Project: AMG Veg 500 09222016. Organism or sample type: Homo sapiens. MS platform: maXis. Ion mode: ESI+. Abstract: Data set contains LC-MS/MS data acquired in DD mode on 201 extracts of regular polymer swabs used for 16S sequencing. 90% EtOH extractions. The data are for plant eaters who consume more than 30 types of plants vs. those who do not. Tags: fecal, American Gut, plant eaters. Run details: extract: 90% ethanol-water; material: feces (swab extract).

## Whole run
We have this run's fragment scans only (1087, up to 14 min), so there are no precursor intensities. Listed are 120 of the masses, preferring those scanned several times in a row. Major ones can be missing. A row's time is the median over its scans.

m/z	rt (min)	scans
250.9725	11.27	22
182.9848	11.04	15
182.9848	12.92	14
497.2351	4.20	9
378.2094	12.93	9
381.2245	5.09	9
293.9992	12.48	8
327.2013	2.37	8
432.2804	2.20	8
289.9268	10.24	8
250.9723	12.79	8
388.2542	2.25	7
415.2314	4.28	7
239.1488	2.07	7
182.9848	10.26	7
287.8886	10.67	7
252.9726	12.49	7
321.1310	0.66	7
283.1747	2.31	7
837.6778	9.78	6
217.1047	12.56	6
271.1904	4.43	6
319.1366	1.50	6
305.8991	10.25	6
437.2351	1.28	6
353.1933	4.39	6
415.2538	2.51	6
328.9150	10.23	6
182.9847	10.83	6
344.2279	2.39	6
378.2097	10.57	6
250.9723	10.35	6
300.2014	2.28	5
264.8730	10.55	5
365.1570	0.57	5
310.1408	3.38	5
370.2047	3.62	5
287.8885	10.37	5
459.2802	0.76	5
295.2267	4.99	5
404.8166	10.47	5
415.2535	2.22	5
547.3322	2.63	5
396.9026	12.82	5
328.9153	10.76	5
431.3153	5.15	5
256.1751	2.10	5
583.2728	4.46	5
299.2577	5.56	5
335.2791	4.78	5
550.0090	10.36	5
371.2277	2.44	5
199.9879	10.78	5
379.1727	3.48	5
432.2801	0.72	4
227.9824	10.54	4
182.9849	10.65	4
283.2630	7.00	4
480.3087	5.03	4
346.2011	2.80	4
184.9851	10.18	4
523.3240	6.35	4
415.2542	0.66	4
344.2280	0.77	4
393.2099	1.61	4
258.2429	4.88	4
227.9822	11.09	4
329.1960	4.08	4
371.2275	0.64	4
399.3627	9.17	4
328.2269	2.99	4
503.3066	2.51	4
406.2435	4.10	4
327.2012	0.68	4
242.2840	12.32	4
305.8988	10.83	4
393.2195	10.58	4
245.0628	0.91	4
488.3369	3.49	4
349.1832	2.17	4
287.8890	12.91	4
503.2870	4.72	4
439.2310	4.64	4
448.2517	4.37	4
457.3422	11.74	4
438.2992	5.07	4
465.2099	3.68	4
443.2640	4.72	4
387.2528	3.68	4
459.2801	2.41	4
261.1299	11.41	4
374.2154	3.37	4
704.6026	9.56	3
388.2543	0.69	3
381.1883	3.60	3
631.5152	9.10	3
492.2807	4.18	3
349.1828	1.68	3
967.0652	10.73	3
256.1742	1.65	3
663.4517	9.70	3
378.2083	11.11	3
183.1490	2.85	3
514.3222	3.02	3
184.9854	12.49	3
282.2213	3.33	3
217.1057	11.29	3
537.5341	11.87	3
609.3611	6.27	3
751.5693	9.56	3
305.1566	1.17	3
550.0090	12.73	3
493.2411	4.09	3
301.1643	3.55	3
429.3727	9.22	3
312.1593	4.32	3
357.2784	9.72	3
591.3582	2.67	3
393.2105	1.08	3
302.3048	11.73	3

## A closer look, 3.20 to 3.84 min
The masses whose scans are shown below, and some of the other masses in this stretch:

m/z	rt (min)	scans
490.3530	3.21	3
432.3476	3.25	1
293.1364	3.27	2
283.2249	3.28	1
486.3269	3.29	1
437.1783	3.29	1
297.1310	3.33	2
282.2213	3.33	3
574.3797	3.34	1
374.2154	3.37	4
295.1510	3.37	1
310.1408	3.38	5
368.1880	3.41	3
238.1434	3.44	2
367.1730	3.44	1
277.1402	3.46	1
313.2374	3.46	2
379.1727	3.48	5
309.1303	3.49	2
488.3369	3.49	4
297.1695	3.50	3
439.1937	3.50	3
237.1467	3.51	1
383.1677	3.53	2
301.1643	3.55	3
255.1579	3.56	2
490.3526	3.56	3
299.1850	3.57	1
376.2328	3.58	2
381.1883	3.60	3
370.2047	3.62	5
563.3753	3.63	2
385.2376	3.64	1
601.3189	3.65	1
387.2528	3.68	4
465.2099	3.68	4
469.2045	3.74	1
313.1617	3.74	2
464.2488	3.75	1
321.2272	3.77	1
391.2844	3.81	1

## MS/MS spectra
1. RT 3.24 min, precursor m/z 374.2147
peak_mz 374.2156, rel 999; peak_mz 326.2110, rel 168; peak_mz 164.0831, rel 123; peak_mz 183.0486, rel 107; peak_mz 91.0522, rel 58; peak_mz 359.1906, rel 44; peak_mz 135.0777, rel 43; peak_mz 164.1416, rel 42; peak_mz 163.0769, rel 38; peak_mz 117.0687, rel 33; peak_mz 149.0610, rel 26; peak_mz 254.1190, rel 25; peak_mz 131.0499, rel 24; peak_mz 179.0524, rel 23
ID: Mass differences fit CH4S to 326.2110. Low-mass fragments fit 117.0687 C9H9+.

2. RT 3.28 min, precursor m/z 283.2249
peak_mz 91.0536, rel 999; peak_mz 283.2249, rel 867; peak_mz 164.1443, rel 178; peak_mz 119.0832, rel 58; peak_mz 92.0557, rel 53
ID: Composition C20H28N+; not identified further. (p = 0.93) Class: Benzene and substituted derivatives. The selected precursor is its M+1 isotope peak.

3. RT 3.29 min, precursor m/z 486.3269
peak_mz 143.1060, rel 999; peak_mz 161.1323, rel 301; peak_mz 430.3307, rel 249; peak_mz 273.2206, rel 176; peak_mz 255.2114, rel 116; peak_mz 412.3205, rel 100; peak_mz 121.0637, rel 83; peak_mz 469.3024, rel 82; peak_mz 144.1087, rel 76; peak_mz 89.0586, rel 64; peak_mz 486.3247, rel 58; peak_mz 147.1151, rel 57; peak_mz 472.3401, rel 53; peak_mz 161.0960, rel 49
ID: Assigned ions: 161.1323 C12H17+, 161.0960 C11H13O+, 143.1060 C8H15O2+, 121.0637 C8H9O+, 89.0586 C4H9O2+. Tentatively CCCCCC(=O)OCCOCCOCCOCCOCCOCCOCCOCCO (C22H44O10, [M+NH4]+). (p = 0.55).
Chance of each structure for C22H44O10 [M+NH4]+:
CCCCCC(=O)OCCOCCOCCOCCOCCOCCOCCOCCO, p=55%
none of these, p=45%

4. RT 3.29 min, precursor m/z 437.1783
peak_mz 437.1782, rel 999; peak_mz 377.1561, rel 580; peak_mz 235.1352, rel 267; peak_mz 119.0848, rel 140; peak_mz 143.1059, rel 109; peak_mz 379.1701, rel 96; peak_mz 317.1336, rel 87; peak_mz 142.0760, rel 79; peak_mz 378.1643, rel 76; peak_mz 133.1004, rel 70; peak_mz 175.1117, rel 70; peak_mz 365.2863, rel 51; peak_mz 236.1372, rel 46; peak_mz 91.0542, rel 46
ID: C20H30NaO9+; most likely C20H30O9 as [M+Na]+. No structure assigned. (p = 0.92). Class: Carboxylic acids and derivatives.
Chance of each structure for C20H30O9 [M+Na]+:
C=C(CCOC(C)=O)CC1CC(OC(C)=O)C(OC(C)=O)C(CCOC(C)=O)O1, p=11%
CC(=O)OC(C)CC(CC(CC1CC2CC(CC(=O)O2)O1)OC(C)=O)OC(C)=O (in silico), p=9%
CC(=O)OC(C)CC(CC(CC1CC(OC(C)=O)C=CO1)OC(C)=O)OC(C)=O (in silico), p=5%
C=CC(CC(COC(C)=O)OC(C)=O)OC(C=C)CC(COC(C)=O)OC(C)=O, p=4%
none of these, p=71%

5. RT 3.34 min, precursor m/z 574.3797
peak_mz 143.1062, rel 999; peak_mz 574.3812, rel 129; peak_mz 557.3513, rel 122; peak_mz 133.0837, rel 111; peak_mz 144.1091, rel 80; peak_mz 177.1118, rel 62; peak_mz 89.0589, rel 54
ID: Mass differences fit NH3 to 557.3513. Likely CCCCCC(=O)OCCOCCOCCOCCOCCOCCOCCOCCOCCOCCO (C26H52O12, [M+NH4]+). (p = 0.70). Class: Fatty Acyls.
Chance of each structure for C26H52O12 [M+NH4]+:
CCCCCC(=O)OCCOCCOCCOCCOCCOCCOCCOCCOCCOCCO, p=70%
CCC(C)(C)C(=O)OCCOCCOCCOCCOCCOCCOCCOCCOCCOCCO, p=4%
none of these, p=26%

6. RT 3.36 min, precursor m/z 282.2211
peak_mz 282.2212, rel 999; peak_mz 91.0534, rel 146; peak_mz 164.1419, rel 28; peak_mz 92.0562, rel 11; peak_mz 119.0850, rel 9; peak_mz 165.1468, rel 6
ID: Tentatively Alverine, CCN(CCCc1ccccc1)CCCc1ccccc1 (C20H27N, [M+H]+). (p = 0.64). Class: Benzene and substituted derivatives.
Chance of each structure for C20H27N [M+H]+:
Alverine, CCN(CCCc1ccccc1)CCCc1ccccc1, p=64%
5-phenyl-N-(1-phenylpropan-2-yl)pentan-1-amine, CC(Cc1ccccc1)NCCCCCc1ccccc1, p=8%
none of these, p=28%

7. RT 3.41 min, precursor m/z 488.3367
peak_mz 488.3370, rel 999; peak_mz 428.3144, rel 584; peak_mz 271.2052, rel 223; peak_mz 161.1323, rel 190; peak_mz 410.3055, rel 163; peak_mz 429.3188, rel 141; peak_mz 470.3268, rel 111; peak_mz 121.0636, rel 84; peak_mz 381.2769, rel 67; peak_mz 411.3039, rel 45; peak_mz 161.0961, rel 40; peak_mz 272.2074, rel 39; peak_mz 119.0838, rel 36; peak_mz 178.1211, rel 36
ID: C29H46NO5+; most likely C29H45NO5 as [M+H]+. No structure assigned. (p = 0.95) Class: Steroids and steroid derivatives.

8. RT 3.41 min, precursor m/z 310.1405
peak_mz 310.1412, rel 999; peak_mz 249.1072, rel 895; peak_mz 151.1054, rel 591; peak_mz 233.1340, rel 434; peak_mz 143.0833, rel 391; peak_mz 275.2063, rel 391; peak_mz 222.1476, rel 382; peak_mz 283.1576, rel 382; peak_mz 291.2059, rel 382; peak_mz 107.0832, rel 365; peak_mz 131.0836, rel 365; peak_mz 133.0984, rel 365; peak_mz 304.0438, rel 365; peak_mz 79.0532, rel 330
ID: Tentative composition C17H19F3NO+. A better scan would help confirm this.

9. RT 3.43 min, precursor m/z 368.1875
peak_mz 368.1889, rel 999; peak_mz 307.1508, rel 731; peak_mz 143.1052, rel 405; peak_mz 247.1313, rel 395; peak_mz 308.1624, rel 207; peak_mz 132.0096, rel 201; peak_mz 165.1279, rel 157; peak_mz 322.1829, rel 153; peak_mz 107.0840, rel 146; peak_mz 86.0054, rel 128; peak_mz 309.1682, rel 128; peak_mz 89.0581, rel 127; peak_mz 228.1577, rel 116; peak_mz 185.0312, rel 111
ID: No confident match or formula.

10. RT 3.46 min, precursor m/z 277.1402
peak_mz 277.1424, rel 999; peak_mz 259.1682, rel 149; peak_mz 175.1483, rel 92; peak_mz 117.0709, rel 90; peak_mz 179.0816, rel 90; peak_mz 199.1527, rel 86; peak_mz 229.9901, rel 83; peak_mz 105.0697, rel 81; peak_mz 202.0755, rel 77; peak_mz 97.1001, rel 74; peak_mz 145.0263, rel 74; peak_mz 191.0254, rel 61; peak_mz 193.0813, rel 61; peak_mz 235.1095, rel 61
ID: Low-mass fragments fit 105.0697 C8H9+, 97.1001 C7H13+.

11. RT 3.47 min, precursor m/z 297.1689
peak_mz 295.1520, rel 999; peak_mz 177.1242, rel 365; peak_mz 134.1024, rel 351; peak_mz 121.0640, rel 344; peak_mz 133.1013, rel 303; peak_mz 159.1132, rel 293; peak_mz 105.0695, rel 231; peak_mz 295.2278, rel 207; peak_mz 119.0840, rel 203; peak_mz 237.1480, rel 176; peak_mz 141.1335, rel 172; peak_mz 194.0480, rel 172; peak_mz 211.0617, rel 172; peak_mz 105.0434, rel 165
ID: Mass differences fit C2H4O2 to 237.1480. Tentative composition C16H25O5+. Some main peaks are unassigned, so the spectrum may be mixed.

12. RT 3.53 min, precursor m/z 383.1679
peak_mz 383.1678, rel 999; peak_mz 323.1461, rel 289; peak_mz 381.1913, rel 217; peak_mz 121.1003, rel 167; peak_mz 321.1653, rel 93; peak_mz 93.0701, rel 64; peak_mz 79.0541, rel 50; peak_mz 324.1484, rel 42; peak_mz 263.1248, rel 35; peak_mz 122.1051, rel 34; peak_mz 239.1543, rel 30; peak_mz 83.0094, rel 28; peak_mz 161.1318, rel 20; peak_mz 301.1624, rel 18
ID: C17H28NaO8+; most likely C17H28O8 as [M+Na]+. No structure assigned. (p = 0.94). Class: Carboxylic acids and derivatives.
Chance of each structure for C17H28O8 [M+Na]+:
4,6,8-triacetyloxynonan-2-yl acetate, CC(=O)OC(C)CC(CC(CC(C)OC(C)=O)OC(C)=O)OC(C)=O, p=25%
[5-acetyloxy-3,3-bis(2-acetyloxyethyl)pentyl] acetate, CC(=O)OCCC(CCOC(C)=O)(CCOC(C)=O)CCOC(C)=O, p=23%
[(2R,3R,4R,5S)-3,4,5-triacetyloxynonan-2-yl] acetate, CCCCC(OC(C)=O)C(OC(C)=O)C(OC(C)=O)C(C)OC(C)=O, p=8%
none of these, p=44%

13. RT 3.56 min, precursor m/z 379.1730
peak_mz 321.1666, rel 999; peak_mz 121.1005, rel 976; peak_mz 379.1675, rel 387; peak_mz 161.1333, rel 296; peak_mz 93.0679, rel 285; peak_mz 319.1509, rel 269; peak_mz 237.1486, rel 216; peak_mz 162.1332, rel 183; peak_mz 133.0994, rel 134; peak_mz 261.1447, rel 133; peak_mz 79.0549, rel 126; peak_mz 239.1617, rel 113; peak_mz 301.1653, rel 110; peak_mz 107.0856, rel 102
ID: Assigned product ions: 321.1666 C16H26NaO5+, 319.1509 C16H24NaO5+, 261.1447 C14H22NaO3+, 121.1005 C9H13+, 107.0856 C8H11+. C18H28NaO7+; most likely C18H28O7 as [M+Na]+. No structure assigned. (p = 0.91) Class: Carboxylic acids and derivatives.

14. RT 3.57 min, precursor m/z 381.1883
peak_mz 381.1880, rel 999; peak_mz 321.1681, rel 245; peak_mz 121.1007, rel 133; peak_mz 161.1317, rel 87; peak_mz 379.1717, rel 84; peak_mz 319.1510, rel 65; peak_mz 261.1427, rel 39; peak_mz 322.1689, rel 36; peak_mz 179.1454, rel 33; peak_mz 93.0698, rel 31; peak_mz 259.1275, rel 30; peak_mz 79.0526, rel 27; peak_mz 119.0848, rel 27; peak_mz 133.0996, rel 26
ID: C18H30NaO7+; most likely C18H30O7 as [M+Na]+. No structure assigned. (p = 0.95).
Chance of each structure for C18H30O7 [M+Na]+:
2-[6-(2,4-diacetyloxybutyl)-3-methyloxan-2-yl]ethyl acetate, CC(=O)OCCC(CC1CCC(C)C(CCOC(C)=O)O1)OC(C)=O, p=15%
none of these, p=85%

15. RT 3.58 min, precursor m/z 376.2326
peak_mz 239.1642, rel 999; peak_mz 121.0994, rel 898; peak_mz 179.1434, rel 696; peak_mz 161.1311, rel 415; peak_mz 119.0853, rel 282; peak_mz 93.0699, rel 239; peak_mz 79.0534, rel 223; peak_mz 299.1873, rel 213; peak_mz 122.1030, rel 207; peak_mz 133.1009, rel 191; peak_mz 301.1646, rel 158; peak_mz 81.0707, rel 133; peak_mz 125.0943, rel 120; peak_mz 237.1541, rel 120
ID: Elutes with scan 14, and together they fit one molecule, C18H30O7, as [M+Na]+ there and [M+NH4]+ here. So this ion is probably C18H34NO7+.

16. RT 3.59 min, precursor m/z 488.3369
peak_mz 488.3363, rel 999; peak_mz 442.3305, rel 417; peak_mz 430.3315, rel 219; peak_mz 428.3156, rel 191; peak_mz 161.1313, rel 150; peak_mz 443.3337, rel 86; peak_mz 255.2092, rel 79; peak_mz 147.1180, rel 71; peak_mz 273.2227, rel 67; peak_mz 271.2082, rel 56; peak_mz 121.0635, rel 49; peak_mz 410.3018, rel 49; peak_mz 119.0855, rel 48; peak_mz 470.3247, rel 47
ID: Composition C29H46NO5+; not identified further. (p = 0.99). Class: Steroids and steroid derivatives.
Chance of each structure for C29H45NO5 [M+H]+:
CC(=O)OC1CCC2(C)C(CCC3C2CCC2(C)C3CC3OC4(CC(C)CO4)C(=NO)C(C)C32)C1, p=6%
CC(=O)OC1CCC2(C)C(CCC3C2CCC2(C)C3CC3OC4(OCC(C)CC4=NO)C(C)C32)C1, p=5%
none of these, p=89%

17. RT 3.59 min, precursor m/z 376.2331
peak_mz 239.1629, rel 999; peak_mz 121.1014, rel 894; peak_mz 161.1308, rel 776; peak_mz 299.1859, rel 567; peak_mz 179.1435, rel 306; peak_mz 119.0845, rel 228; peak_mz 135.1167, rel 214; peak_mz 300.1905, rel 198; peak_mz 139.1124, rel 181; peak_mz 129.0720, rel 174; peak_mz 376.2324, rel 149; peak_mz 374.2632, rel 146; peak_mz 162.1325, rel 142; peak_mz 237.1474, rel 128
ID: Comes out with scan 14, and together they fit one molecule, C18H30O7, as [M+Na]+ there and [M+NH4]+ here. So this ion is probably C18H34NO7+.

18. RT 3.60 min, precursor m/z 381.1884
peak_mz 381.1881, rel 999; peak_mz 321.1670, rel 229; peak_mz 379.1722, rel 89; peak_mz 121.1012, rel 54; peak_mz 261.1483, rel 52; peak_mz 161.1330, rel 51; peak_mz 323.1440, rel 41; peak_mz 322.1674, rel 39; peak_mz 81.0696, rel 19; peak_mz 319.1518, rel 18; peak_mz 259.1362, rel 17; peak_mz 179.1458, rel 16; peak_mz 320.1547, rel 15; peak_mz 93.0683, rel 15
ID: Fragment formulas: 323.1440 C15H24NaO6+, 321.1670 C18H25O5+, 261.1483 C16H21O3+, 121.1012 C9H13+. C18H30NaO7+; most likely C18H30O7 as [M+Na]+. No structure assigned. (p = 0.95). Class: Carboxylic acids and derivatives.
Chance of each structure for C18H30O7 [M+Na]+:
2-[6-(2,4-diacetyloxybutyl)-3-methyloxan-2-yl]ethyl acetate, CC(=O)OCCC(CC1CCC(C)C(CCOC(C)=O)O1)OC(C)=O, p=18%
none of these, p=82%

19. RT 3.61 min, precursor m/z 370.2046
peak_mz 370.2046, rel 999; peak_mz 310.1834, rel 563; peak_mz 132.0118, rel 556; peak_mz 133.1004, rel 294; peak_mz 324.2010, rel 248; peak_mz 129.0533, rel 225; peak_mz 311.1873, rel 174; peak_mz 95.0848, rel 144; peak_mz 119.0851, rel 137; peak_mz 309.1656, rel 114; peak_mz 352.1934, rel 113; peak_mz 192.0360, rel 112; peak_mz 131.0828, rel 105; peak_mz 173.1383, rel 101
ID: Mass differences fit H2O to 352.1934, C2H4O2 to 310.1834. Tentative composition C19H32NO4S+.

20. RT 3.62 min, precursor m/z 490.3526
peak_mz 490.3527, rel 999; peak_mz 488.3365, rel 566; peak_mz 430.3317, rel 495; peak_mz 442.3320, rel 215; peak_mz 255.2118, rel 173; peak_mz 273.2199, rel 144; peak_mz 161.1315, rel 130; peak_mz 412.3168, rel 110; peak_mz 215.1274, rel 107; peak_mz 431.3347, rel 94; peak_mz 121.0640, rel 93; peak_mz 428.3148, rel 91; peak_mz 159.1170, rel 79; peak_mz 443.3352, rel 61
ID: Fragment formulas: 273.2199 C19H29O+, 215.1274 C11H19O4+, 161.1315 C12H17+. C29H48NO5+; most likely C29H47NO5 as [M+H]+. No structure assigned.

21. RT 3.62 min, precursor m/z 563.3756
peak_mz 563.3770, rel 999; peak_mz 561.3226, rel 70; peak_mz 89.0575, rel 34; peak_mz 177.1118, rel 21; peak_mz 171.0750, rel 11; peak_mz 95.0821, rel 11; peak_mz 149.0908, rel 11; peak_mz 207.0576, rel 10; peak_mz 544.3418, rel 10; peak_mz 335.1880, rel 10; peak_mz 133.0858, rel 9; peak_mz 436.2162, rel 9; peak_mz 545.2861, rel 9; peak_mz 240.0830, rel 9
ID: Low-mass fragments fit 171.0750 C7H11N2O3+, 149.0908 C5H13N2O3+, 133.0858 C6H13O3+.

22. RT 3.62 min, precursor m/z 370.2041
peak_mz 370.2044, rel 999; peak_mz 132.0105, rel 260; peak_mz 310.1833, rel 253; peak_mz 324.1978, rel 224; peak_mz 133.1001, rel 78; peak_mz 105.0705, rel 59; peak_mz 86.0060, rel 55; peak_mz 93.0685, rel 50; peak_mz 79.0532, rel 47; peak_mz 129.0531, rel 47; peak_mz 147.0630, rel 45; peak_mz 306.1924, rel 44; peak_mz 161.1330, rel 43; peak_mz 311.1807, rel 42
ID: Mass differences fit CH2O2 to 324.1978. Assigned ions: 324.1978 C18H30NO2S+, 133.1001 C10H13+, 132.0105 C4H6NO2S+, 93.0685 C7H9+, 86.0060 C3H4NS+, 79.0532 C6H7+. Tentative composition C19H32NO4S+. (p = 0.89)

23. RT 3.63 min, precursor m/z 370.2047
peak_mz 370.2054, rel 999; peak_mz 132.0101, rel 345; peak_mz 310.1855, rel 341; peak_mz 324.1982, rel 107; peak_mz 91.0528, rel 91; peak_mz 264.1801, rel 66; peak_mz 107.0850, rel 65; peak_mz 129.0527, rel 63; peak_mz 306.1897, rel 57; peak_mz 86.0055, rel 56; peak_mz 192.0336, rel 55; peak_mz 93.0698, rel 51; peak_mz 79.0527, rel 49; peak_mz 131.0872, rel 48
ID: Mass differences fit CH2O2 to 324.1982. Low-mass fragments fit 107.0850 C8H11+, 93.0698 C7H9+.

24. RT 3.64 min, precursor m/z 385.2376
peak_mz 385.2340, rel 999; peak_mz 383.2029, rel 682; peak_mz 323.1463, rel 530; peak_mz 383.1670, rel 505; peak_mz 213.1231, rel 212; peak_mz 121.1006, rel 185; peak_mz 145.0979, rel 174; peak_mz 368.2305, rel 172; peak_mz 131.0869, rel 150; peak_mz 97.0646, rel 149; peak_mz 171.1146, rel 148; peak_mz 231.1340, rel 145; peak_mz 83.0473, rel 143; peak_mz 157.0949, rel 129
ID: Tentative composition C24H33O4+. Some main peaks are unassigned, so the spectrum may be mixed.

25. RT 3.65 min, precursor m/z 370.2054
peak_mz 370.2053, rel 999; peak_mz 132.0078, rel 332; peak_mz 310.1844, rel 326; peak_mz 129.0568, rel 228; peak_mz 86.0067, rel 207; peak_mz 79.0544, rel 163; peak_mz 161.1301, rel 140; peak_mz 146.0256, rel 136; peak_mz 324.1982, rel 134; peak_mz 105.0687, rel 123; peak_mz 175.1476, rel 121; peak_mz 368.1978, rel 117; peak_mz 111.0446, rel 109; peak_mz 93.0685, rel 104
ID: Mass differences fit CH2O2 to 324.1982. Low-mass fragments fit 105.0687 C8H9+, 79.0544 C6H7+.

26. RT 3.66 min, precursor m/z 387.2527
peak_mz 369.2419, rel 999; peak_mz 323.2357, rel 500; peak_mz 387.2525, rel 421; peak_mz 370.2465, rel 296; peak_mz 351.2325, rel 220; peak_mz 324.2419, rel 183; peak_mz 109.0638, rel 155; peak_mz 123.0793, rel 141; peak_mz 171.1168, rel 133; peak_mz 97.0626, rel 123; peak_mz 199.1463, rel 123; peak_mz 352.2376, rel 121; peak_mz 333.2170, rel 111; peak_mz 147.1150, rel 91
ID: Mass differences fit CH2O2 + H2O to 323.2357. Peaks explained: 369.2419 C24H33O3+, 323.2357 C23H31O+, 109.0638 C7H9O+. [M+H]+ of C24H34O4; a weak lead is 3,12-Dioxochol-4-en-24-oic Acid, CC(CCC(=O)O)C1CCC2C3CCC4=CC(=O)CCC4(C)C3CC(=O)C12C or something close to it. (p = 0.50). Class: Steroids and steroid derivatives.
Chance of each structure for C24H34O4 [M+H]+:
3,12-Dioxochol-4-en-24-oic Acid, CC(CCC(=O)O)C1CCC2C3CCC4=CC(=O)CCC4(C)C3CC(=O)C12C, p=40%
CC12CCC(=O)C=C1CCC1C2CCC2(C)C1C1CCC1C2(O)CCC(=O)O, p=3%
none of these, p=57%

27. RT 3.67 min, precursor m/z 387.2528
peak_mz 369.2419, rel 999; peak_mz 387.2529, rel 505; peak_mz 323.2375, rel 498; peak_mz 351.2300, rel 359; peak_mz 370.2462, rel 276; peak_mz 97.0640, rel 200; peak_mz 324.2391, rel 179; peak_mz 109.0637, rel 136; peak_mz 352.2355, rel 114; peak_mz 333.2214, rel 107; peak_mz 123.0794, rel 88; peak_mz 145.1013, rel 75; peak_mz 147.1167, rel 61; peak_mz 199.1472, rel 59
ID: Mass differences fit 2 H2O to 351.2300. [M+H]+ of C24H34O4; a weak lead is 3,12-Dioxochol-4-en-24-oic Acid, CC(CCC(=O)O)C1CCC2C3CCC4=CC(=O)CCC4(C)C3CC(=O)C12C or something close to it. (p = 0.50). Class: Steroids and steroid derivatives.
Chance of each structure for C24H34O4 [M+H]+:
3,12-Dioxochol-4-en-24-oic Acid, CC(CCC(=O)O)C1CCC2C3CCC4=CC(=O)CCC4(C)C3CC(=O)C12C, p=40%
CC12CCC(=O)C=C1CCC1C2CCC2(C)C1C1CCC1C2(O)CCC(=O)O, p=3%
none of these, p=57%

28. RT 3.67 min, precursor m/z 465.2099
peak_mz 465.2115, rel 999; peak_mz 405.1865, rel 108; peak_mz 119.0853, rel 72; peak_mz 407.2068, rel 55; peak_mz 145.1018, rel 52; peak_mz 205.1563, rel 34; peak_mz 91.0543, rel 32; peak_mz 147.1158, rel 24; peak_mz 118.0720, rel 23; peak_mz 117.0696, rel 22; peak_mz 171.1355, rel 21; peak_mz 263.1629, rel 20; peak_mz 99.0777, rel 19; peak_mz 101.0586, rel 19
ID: Mass differences fit C2H4O2 to 405.1865. Low-mass fragments fit 147.1158 C11H15+, 119.0853 C9H11+, 117.0696 C9H9+, 91.0543 C7H7+. Often a marker: 91.0543 (benzyl or tropylium); isomers are possible.

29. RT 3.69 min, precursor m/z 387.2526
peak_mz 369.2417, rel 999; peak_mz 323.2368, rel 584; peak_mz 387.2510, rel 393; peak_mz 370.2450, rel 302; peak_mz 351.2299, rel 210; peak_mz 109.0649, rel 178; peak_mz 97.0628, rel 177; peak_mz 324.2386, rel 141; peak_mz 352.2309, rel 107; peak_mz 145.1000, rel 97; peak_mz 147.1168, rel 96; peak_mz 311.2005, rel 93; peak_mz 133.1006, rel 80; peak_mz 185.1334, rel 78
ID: C24H35O4+; most likely C24H34O4 as [M+H]+. No structure assigned. (p = 0.94). Class: Steroids and steroid derivatives.
Chance of each structure for C24H34O4 [M+H]+:
3,12-Dioxochol-4-en-24-oic Acid, CC(CCC(=O)O)C1CCC2C3CCC4=CC(=O)CCC4(C)C3CC(=O)C12C, p=40%
CC12CCC(=O)C=C1CCC1C2CCC2(C)C1C1CCC1C2(O)CCC(=O)O, p=3%
none of these, p=57%

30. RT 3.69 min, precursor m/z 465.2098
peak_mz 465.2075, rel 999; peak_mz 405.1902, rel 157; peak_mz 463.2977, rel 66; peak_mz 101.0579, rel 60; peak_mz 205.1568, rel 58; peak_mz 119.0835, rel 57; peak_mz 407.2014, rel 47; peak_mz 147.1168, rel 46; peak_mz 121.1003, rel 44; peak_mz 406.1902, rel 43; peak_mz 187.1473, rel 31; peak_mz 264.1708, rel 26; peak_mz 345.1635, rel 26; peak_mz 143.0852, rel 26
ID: Tentative composition C22H34NaO9+. (p = 0.59)

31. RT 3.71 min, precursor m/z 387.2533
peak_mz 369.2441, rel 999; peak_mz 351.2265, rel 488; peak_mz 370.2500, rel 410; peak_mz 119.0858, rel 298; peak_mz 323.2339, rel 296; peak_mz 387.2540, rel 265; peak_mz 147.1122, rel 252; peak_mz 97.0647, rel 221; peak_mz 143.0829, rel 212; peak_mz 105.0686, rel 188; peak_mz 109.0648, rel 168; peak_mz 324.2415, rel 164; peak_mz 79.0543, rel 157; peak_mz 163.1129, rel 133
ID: Fragment formulas: 119.0858 C9H11+, 105.0686 C8H9+, 97.0647 C6H9O+. C24H35O4+; most likely C24H34O4 as [M+H]+. No structure assigned.

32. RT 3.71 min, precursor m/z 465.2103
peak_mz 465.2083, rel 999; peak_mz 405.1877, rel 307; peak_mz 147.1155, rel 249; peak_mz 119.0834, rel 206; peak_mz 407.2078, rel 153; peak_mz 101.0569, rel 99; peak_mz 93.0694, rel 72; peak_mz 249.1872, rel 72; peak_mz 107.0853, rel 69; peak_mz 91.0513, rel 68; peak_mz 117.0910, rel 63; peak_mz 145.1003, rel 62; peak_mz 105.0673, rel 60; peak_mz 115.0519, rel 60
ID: Mass differences fit C2H4O2 to 405.1877. Composition C22H34NaO9+; not identified further. A better scan would help confirm this. (p = 0.92)

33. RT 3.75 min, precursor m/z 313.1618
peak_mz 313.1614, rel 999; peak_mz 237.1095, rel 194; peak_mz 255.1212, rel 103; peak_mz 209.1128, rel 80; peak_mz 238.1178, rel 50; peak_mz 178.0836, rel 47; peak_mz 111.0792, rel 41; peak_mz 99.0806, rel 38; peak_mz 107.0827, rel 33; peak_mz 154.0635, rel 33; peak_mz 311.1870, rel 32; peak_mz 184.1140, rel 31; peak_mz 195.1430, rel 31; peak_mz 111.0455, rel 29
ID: Tentative composition C14H26NaO6+.

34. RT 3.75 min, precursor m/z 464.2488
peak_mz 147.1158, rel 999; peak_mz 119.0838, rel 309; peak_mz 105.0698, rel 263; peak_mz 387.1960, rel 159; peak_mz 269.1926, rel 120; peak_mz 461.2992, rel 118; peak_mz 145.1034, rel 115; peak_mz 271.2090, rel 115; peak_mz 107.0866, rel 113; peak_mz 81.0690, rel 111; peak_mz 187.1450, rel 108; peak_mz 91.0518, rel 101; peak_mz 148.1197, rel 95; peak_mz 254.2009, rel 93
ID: [M+NH4]+ of C21H34O10; a weak lead is CC(=CCC(COC1OC(CO)C(O)C(O)C1O)C(C)C(=O)O)CC1CC(C)C(=O)O1 or something close to it. (p = 0.60)

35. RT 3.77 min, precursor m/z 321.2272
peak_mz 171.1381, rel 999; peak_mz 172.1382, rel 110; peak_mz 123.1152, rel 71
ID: C16H33O6+; most likely C16H32O6 as [M+H]+. No structure assigned. (p = 0.91). Class: Fatty Acyls. A better scan would help confirm this.
Chance of each structure for C16H32O6 [M+H]+:
2-[2-[2-(2-hydroxyethoxy)ethoxy]ethoxy]ethyl octanoate, CCCCCCCC(=O)OCCOCCOCCOCCO, p=35%
none of these, p=65%

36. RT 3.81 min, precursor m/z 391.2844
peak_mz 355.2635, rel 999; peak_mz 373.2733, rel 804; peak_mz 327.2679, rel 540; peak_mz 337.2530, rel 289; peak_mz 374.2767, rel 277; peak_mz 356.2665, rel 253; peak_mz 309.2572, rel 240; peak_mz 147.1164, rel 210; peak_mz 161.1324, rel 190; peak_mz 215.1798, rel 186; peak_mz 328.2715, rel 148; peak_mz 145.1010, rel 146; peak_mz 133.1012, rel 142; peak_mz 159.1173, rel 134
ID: Neutral formula C24H38O4 ([M+H]+); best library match 12-Ketolithocholic acid, SMILES CC(CCC(=O)O)C1CCC2C3CCC4CC(O)CCC4(C)C3CC(=O)C12C. Class: Lipids and lipid-like molecules > Steroids and steroid derivatives.

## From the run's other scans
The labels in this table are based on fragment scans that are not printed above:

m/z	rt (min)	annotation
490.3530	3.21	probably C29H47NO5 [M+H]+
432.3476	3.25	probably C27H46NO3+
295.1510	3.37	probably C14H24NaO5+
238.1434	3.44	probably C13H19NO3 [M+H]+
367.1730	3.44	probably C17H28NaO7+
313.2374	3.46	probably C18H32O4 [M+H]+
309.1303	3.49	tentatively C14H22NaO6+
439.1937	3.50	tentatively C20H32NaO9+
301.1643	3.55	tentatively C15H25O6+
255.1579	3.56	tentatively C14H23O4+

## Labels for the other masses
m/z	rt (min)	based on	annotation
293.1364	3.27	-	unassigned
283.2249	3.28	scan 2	perhaps an isotope peak of C20H28N+
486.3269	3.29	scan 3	tentatively CCCCCC(=O)OCCOCCOCCOCCOCCOCCOCCOCCO, C22H44O10 [M+NH4]+, usually a lab contaminant
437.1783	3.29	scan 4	probably C20H30O9 [M+Na]+
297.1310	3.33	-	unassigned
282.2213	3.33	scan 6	tentatively Alverine, C20H27N [M+H]+
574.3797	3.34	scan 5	likely CCCCCC(=O)OCCOCCOCCOCCOCCOCCOCCOCCOCCOCCO, C26H52O12 [M+NH4]+, usually a lab contaminant
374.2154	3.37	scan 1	unassigned
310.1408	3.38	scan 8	tentatively C17H19F3NO+
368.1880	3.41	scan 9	unassigned
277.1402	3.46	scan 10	unassigned
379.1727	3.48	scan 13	probably C18H28O7 [M+Na]+
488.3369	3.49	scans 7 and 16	probably C29H45NO5 [M+H]+
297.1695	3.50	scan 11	tentatively C16H25O5+ (the spectrum may be mixed)
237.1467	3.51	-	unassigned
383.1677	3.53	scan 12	probably C17H28O8 [M+Na]+
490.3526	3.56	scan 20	probably C29H47NO5 [M+H]+
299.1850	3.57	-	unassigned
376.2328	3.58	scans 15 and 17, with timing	probably [M+NH4]+ of the molecule that gives 381.1883 (C18H30O7)
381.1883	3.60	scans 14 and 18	probably C18H30O7 [M+Na]+
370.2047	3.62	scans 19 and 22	tentatively C19H32NO4S+
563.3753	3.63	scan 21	unassigned
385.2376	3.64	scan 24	tentatively C24H33O4+ (the spectrum may be mixed)
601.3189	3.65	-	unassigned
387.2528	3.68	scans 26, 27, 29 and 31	tentatively 3,12-Dioxochol-4-en-24-oic Acid or an isomer, C24H34O4 [M+H]+
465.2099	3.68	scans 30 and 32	tentatively C22H34NaO9+
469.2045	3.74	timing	probably [M+Na]+ of the molecule that gives 464.2488 (C21H34O10)
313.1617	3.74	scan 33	tentatively C14H26NaO6+
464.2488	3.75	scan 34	tentatively CC(=CCC(COC1OC(CO)C(O)C(O)C1O)C(C)C(=O)O)CC1CC(C)C(=O)O1 or an isomer, C21H34O10 [M+NH4]+
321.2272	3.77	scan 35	probably C16H32O6 [M+H]+
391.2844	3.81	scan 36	putatively 12-Ketolithocholic acid, C24H38O4 [M+H]+

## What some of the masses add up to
- At 3.60 min, 2 masses probably come from one molecule, C18H30O7: 381.1883 [M+Na]+ and 376.2328 [M+NH4]+.
- At 3.75 min, 2 masses probably come from one molecule, tentatively CC(=CCC(COC1OC(CO)C(O)C(O)C1O)C(C)C(=O)O)CC1CC(C)C(=O)O1 or an isomer (C21H34O10): 464.2488 [M+NH4]+ and 469.2045 [M+Na]+.